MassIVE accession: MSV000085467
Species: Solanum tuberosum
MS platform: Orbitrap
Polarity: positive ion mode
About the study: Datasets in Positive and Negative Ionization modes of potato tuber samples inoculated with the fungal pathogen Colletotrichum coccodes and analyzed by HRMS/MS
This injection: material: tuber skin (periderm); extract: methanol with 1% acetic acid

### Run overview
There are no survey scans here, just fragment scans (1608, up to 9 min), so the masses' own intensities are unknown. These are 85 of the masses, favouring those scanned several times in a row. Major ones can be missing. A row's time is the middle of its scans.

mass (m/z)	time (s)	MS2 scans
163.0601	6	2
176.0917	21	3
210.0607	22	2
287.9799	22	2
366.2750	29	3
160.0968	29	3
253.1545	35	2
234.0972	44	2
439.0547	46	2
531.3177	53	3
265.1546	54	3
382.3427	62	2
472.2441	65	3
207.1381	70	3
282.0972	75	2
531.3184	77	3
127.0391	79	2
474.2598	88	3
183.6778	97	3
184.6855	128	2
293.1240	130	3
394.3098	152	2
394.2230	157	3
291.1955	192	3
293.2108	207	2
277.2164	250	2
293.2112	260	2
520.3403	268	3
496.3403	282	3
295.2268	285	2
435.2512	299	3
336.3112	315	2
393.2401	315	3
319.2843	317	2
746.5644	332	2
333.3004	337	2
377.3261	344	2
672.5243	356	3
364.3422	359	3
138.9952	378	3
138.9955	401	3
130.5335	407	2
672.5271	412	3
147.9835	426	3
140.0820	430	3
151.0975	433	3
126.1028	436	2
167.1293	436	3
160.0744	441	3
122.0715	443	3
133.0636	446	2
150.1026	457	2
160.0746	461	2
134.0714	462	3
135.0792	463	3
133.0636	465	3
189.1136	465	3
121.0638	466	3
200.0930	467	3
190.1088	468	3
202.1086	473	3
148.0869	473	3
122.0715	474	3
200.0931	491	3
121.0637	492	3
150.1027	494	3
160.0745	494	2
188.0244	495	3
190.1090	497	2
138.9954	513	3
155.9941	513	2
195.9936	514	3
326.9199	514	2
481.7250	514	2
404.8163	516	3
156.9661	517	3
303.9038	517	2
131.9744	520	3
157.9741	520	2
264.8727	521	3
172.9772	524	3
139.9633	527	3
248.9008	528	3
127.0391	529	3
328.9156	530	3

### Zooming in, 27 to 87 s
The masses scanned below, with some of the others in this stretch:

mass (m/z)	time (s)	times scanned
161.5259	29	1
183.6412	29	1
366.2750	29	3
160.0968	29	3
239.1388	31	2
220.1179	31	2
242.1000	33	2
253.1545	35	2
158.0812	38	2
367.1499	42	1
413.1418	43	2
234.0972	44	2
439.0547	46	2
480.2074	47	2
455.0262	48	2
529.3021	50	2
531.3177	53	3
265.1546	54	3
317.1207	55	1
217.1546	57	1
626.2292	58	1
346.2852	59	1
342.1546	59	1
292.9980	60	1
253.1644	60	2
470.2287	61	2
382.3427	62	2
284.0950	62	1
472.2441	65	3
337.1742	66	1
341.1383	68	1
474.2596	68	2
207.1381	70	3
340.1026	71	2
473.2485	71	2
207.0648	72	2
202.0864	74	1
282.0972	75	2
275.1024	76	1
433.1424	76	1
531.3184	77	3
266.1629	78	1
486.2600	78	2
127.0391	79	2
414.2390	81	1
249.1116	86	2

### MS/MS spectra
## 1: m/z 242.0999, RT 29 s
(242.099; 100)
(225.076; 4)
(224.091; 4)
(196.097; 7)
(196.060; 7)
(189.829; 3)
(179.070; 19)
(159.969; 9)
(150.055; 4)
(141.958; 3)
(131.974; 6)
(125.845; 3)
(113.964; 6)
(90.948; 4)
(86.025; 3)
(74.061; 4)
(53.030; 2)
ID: Ion formula C9H17NNaO5+; adduct and structure open. A better scan would help confirm this.

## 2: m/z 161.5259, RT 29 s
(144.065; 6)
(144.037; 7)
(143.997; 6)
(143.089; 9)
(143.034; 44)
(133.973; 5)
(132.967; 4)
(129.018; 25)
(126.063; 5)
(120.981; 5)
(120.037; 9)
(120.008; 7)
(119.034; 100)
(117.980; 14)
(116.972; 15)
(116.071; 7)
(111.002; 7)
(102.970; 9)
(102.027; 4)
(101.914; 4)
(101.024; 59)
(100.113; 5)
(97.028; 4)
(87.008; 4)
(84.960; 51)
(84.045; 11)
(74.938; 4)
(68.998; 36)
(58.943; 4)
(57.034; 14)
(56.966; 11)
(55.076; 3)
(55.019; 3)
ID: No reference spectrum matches. Formula: undetermined.

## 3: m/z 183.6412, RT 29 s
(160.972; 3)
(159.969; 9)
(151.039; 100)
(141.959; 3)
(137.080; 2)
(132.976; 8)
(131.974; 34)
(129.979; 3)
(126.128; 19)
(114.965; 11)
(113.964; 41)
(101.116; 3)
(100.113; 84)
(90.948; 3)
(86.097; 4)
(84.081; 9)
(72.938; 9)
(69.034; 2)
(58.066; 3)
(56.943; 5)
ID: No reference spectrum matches. Formula: undetermined.

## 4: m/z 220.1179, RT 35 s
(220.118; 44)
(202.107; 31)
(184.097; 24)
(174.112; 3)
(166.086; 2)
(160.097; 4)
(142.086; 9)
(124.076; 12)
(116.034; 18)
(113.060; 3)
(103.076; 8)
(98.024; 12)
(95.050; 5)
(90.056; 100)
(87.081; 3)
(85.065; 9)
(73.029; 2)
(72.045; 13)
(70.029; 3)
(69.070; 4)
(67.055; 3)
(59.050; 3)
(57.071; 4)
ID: [M+H]+, C9H17NO5, C(C)(C)(CO)C(O)C(=O)NCCC(=O)O, pantothenic acid [level 2]. (Organic oxygen compounds / Organooxygen compounds).
Peaks:
  57.071: C4H9+
  59.050: C3H7O+
  67.055: C5H7+
  69.070: C5H9+
  70.029: C3H4NO+
  72.045: C3H6NO+
  73.029: C3H5O2+
  85.065: C5H9O+
  87.081: C5H11O+
  90.056: C3H8NO2+
  95.050: C6H7O+
  98.024: C4H4NO2+
  103.076: C5H11O2+
  113.060: C6H9O2+
  116.034: C4H6NO3+
  124.076: C7H10NO+
  142.086: C7H12NO2+ (loss of C2H6O3)
  160.097: C7H14NO3+ (loss of C2H4O2)
  166.086: C9H12NO2+ (loss of 3 H2O)
  184.097: C9H14NO3+ (loss of 2 H2O)
  202.107: C9H16NO4+ (loss of H2O)
  220.118: precursor

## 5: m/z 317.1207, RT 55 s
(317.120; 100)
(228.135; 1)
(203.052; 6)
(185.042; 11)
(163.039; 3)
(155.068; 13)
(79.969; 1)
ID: Ion C12H22NaO8+, likely [M+Na]+ of C12H22O8; structure open.
Peaks:
  155.068: C6H12NaO3+
  163.039: C9H7O3+
  185.042: C6H10NaO5+
  203.052: C6H12NaO6+
  317.120: precursor

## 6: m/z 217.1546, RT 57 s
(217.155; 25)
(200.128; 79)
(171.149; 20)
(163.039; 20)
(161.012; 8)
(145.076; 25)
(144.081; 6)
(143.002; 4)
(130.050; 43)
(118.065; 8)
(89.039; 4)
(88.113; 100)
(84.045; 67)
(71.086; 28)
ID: Ion C10H21N2O3+, likely [M+H]+ of C10H20N2O3; structure open. Class: Carboxylic acids and derivatives.
Peaks:
  71.086: C5H11+
  84.045: C4H6NO+
  88.113: C5H14N+
  89.039: C7H5+
  118.065: C8H8N+
  130.050: C5H8NO3+ (loss of C5H13N)
  171.149: C9H19N2O+ (loss of CH2O2)
  200.128: C10H18NO3+ (loss of NH3)
  217.155: precursor
Candidates for C10H20N2O3 [M+H]+, with the chance of each:
  2-amino-5-oxo-5-(pentylamino)pentanoic acid, CCCCCNC(=O)CCC(N)C(=O)O: 0.17
  CC(C)CCNC(=O)CCC(N)C(=O)O (in silico): 0.08
  2-amino-5-(2-methylbutylamino)-5-oxopentanoic acid, CCC(C)CNC(=O)CCC(N)C(=O)O (in silico): 0.05
  none of these: 0.70

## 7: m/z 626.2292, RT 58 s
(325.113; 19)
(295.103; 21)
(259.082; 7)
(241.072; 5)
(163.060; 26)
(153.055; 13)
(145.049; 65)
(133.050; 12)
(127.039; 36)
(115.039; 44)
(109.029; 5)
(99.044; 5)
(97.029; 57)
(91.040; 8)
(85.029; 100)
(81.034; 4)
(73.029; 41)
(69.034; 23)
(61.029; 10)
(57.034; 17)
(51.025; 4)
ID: Ion formula C25H40NO17+; adduct and structure open.
Peaks:
  57.034: C3H5O+
  61.029: C2H5O2+
  69.034: C4H5O+
  73.029: C3H5O2+
  81.034: C5H5O+
  85.029: C4H5O2+
  91.040: C3H7O3+
  97.029: C5H5O2+
  99.044: C5H7O2+
  109.029: C6H5O2+
  115.039: C5H7O3+
  127.039: C6H7O3+
  133.050: C5H9O4+
  145.049: C6H9O4+
  153.055: C8H9O3+
  163.060: C6H11O5+
  241.072: C11H13O6+
  259.082: C11H15O7+
  295.103: C11H19O9+
  325.113: C12H21O10+

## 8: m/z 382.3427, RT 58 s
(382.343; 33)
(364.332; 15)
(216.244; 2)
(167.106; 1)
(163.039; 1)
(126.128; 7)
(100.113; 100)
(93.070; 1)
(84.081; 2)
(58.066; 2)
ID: Ion C22H44N3O2+, likely [M+H]+ of C22H43N3O2; structure open.
Peaks:
  100.113: C6H14N+
  126.128: C8H16N+
  364.332: C22H42N3O+ (loss of H2O)
  382.343: precursor

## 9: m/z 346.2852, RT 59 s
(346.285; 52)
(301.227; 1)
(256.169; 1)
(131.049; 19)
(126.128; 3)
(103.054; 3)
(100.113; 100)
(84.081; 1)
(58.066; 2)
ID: Ion C21H36N3O+, likely [M+H]+ of C21H35N3O; structure open.
Peaks:
  100.113: C6H14N+
  131.049: C9H7O+
  346.285: precursor
Candidates for C21H35N3O [M+H]+, with the chance of each:
  CN(C)CCCCN(CCCCN(C)C)C(=O)C=Cc1ccccc1 (in silico): 0.21
  none of these: 0.79

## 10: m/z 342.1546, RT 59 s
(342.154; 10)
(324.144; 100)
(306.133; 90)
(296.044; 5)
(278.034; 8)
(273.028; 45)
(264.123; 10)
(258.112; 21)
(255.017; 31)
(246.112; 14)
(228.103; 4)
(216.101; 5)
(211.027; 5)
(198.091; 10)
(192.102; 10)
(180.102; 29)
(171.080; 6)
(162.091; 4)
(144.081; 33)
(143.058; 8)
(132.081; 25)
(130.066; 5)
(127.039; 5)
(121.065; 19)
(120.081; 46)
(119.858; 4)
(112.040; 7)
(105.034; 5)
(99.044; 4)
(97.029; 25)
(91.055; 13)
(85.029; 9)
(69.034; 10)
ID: Ion C16H24NO7+, likely [M+H]+ of C16H23NO7; structure open. Class: Carboxylic acids and derivatives.
Peaks:
  69.034: C4H5O+
  85.029: C4H5O2+
  91.055: C7H7+
  97.029: C5H5O2+
  105.034: C7H5O+
  112.040: C5H6NO2+
  120.081: C8H10N+
  121.065: C8H9O+
  127.039: C6H7O3+
  130.066: C9H8N+
  132.081: C9H10N+
  144.081: C10H10N+
  162.091: C10H12NO+
  171.080: C12H11O+
  180.102: C10H14NO2+
  192.102: C11H14NO2+
  198.091: C13H12NO+
  228.103: C14H14NO2+
  246.112: C14H16NO3+
  258.112: C15H16NO3+
  264.123: C14H18NO4+ (loss of C2H6O3)
  306.133: C16H20NO5+ (loss of 2 H2O)
  324.144: C16H22NO6+ (loss of H2O)
  342.154: precursor
Candidates for C16H23NO7 [M+H]+, with the chance of each:
  COC(=O)C(Cc1ccccc1)NCC(=O)C(O)C(O)C(O)CO: 0.20
  COC(=O)C(Cc1ccccc1)NCC1(O)OC(CO)C(O)C1O (in silico): 0.06
  none of these: 0.74

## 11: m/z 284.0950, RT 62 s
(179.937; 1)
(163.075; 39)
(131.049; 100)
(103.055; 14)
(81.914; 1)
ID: Ion formula C13H18NO4S+; adduct and structure open. Class: Carboxylic acids and derivatives.
Peaks:
  103.055: C8H7+
  131.049: C9H7O+
  163.075: C10H11O2+

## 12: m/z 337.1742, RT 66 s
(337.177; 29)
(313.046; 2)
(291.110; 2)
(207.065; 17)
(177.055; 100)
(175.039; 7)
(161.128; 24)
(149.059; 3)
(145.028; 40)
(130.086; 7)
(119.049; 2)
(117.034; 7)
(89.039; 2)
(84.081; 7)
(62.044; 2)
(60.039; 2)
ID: Ion C17H25N2O5+, likely [M+H]+ of C17H24N2O5; structure open.
Peaks:
  84.081: C5H10N+
  117.034: C8H5O+
  130.086: C6H12NO2+
  145.028: C9H5O2+
  161.128: C7H17N2O2+
  175.039: C10H7O3+
  177.055: C10H9O3+
  207.065: C11H11O4+
  337.177: precursor
Candidates for C17H24N2O5 [M+H]+, with the chance of each:
  CNC(CCCCNC(=O)C=Cc1ccc(O)c(OC)c1)C(=O)O (in silico): 0.09
  CNCCCCC(NC(=O)C=Cc1ccc(O)c(OC)c1)C(=O)O (in silico): 0.06
  none of these: 0.85

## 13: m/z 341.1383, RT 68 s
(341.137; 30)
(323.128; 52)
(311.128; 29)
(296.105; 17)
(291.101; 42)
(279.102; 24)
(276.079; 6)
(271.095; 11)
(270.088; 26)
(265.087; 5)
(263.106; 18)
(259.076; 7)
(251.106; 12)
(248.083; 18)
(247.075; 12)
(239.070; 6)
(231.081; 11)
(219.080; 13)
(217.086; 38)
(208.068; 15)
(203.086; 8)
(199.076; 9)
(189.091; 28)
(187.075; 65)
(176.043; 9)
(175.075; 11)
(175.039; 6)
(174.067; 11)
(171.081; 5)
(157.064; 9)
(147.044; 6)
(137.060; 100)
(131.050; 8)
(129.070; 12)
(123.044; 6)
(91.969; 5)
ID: Ion formula C20H21O5+; adduct and structure open.
Peaks:
  123.044: C7H7O2+
  129.070: C10H9+
  131.050: C9H7O+
  137.060: C8H9O2+
  147.044: C9H7O2+
  157.064: C11H9O+
  171.081: C12H11O+
  174.067: C11H10O2+•
  175.039: C10H7O3+
  175.075: C11H11O2+
  187.075: C12H11O2+
  189.091: C12H13O2+
  199.076: C13H11O2+
  203.086: C16H11+
  217.086: C13H13O3+
  219.080: C16H11O+
  231.081: C17H11O+
  239.070: C15H11O3+
  247.075: C17H11O2+
  248.083: C17H12O2+•
  251.106: C17H15O2+ (loss of C3H6O3)
  259.076: C18H11O2+
  263.106: C18H15O2+ (loss of C2H6O3)
  265.087: C17H13O3+ (loss of C3H8O2)
  270.088: C16H14O4+•
  279.102: C18H15O3+ (loss of C2H6O2)
  291.101: C19H15O3+
  296.105: C18H16O4+•
  311.128: C19H19O4+ (loss of CH2O)
  323.128: C20H19O4+ (loss of H2O)
  341.137: precursor

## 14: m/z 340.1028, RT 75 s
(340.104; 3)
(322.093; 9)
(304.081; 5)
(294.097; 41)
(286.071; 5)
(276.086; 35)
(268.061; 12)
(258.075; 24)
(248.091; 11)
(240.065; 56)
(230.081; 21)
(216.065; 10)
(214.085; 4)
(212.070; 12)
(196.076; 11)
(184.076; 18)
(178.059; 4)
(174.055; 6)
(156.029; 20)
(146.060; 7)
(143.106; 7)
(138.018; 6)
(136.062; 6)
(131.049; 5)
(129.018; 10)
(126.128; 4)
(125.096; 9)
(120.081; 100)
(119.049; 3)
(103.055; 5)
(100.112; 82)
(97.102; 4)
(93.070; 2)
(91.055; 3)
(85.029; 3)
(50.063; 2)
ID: Ion C15H18NO8+, likely [M+H]+ of C15H17NO8; structure open. Class: Carboxylic acids and derivatives.
Peaks:
  97.102: C7H13+
  103.055: C8H7+
  120.081: C8H10N+
  125.096: C8H13O+
  129.018: C5H5O4+
  131.049: C9H7O+
  138.018: C6H4NO3+
  146.060: C9H8NO+
  156.029: C6H6NO4+
  174.055: C10H8NO2+
  184.076: C12H10NO+
  196.076: C13H10NO+
  212.070: C13H10NO2+
  216.065: C12H10NO3+
  230.081: C13H12NO3+
  240.065: C14H10NO3+
  268.061: C15H10NO4+
  276.086: C14H14NO5+ (loss of CH2O2 + H2O)
  286.071: C15H12NO5+ (loss of 3 H2O)
  294.097: C14H16NO6+ (loss of CH2O2)
  304.081: C15H14NO6+ (loss of 2 H2O)
  322.093: C15H16NO7+ (loss of H2O)
  340.104: precursor
Candidates for C15H17NO8 [M+H]+, with the chance of each:
  O=C(O)CC(O)(CC(=O)O)C(=O)NC(Cc1ccccc1)C(=O)O: 0.18
  O=C(O)CC(O)(CC(=O)NC(Cc1ccccc1)C(=O)O)C(=O)O: 0.16
  none of these: 0.66

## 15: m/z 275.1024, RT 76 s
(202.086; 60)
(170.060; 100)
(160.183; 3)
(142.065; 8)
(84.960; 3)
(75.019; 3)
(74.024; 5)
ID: Ion C14H15N2O4+, likely [M+H]+ of C14H14N2O4; structure open. Class: Harmala alkaloids.
Peaks:
  74.024: C2H4NO2+
  142.065: C10H8N+
  170.060: C11H8NO+
  202.086: C12H12NO2+ (loss of C2H3NO2)
Candidates for C14H14N2O4 [M+H]+, with the chance of each:
  COC(=O)C1NC(C(=O)O)Cc2c1[nH]c1ccccc21 (in silico): 0.19
  none of these: 0.81

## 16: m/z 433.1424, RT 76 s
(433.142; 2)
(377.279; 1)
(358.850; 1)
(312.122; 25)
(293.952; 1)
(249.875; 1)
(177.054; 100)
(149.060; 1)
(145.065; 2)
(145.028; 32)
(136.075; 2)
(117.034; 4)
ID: Ion C21H25N2O6S+, likely [M+H]+ of C21H24N2O6S; structure open.
Peaks:
  145.028: C9H5O2+
  177.054: C10H9O3+
  312.122: C18H18NO4+
  433.142: precursor
Candidates for C21H24N2O6S [M+H]+, with the chance of each:
  COc1cc(C=CC(=O)NCC(SCC(N)C(=O)O)c2ccc(O)cc2)ccc1O (in silico): 0.12
  none of these: 0.88

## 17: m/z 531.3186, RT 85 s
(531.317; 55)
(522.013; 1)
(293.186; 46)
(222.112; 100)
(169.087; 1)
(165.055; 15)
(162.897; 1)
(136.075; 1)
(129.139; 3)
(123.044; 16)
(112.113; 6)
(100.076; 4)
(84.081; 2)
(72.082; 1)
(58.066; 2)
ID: [M+H]+ of Kukoamine A (C28H42N4O6); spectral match. O=C(CCc1ccc(O)c(O)c1)NCCCNCCCCNCCCNC(=O)CCc1ccc(O)c(O)c1 Could also be Kukoamine B (NCCCN(CCCCNCCCNC(=O)CCc1ccc(O)c(O)c1)C(=O)CCc1ccc(O)c(O)c1). Compound class: Phenols.
Peaks:
  58.066: C3H8N+
  72.082: C4H10N+
  84.081: C5H10N+
  100.076: C5H10NO+
  112.113: C7H14N+
  123.044: C7H7O2+
  129.139: C7H17N2+
  136.075: C8H10NO+
  165.055: C9H9O3+
  222.112: C12H16NO3+
  293.186: C16H25N2O3+
  531.317: precursor

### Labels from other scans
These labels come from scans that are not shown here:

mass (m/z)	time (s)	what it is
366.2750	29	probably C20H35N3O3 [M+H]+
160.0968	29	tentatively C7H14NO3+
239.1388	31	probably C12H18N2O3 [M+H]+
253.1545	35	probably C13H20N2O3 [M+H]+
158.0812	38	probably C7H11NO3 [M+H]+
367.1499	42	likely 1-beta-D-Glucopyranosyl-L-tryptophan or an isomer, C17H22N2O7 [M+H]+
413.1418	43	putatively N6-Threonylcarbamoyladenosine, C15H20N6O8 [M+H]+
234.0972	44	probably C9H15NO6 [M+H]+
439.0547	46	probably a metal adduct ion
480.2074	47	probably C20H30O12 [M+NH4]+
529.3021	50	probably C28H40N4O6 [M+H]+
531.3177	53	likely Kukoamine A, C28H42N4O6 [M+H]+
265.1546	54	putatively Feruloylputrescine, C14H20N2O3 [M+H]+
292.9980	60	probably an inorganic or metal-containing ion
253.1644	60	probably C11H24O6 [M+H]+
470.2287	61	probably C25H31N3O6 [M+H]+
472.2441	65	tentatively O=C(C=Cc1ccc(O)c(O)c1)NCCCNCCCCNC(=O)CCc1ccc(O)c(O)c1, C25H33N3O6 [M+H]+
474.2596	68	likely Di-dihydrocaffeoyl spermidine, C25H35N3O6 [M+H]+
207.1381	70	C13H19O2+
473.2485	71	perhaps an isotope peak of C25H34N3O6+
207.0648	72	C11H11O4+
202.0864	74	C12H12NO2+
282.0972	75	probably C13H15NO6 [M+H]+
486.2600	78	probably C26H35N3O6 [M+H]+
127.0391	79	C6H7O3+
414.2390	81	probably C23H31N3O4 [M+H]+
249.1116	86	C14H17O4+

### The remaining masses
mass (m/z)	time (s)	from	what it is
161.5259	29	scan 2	unknown
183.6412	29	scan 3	unknown
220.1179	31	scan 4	putatively pantothenic acid, C9H17NO5 [M+H]+
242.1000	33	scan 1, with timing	probably [M+Na]+ of the molecule that gives 220.1179 (putatively pantothenic acid)
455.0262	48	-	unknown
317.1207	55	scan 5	probably C12H22O8 [M+Na]+
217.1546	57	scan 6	probably C10H20N2O3 [M+H]+
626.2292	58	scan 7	C25H40NO17+
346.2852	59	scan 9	probably C21H35N3O [M+H]+
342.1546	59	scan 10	probably C16H23NO7 [M+H]+
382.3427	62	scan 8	probably C22H43N3O2 [M+H]+
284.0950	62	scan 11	C13H18NO4S+
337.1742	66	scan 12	probably C17H24N2O5 [M+H]+
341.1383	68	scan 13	C20H21O5+
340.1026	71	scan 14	probably C15H17NO8 [M+H]+
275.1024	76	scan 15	probably C14H14N2O4 [M+H]+
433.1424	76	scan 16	probably C21H24N2O6S [M+H]+
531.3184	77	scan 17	putatively Kukoamine A or an isomer, C28H42N4O6 [M+H]+
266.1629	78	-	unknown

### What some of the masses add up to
- At 31 s, 2 masses probably come from one molecule, putatively pantothenic acid (C9H17NO5): 220.1179 [M+H]+ and 242.1000 [M+Na]+.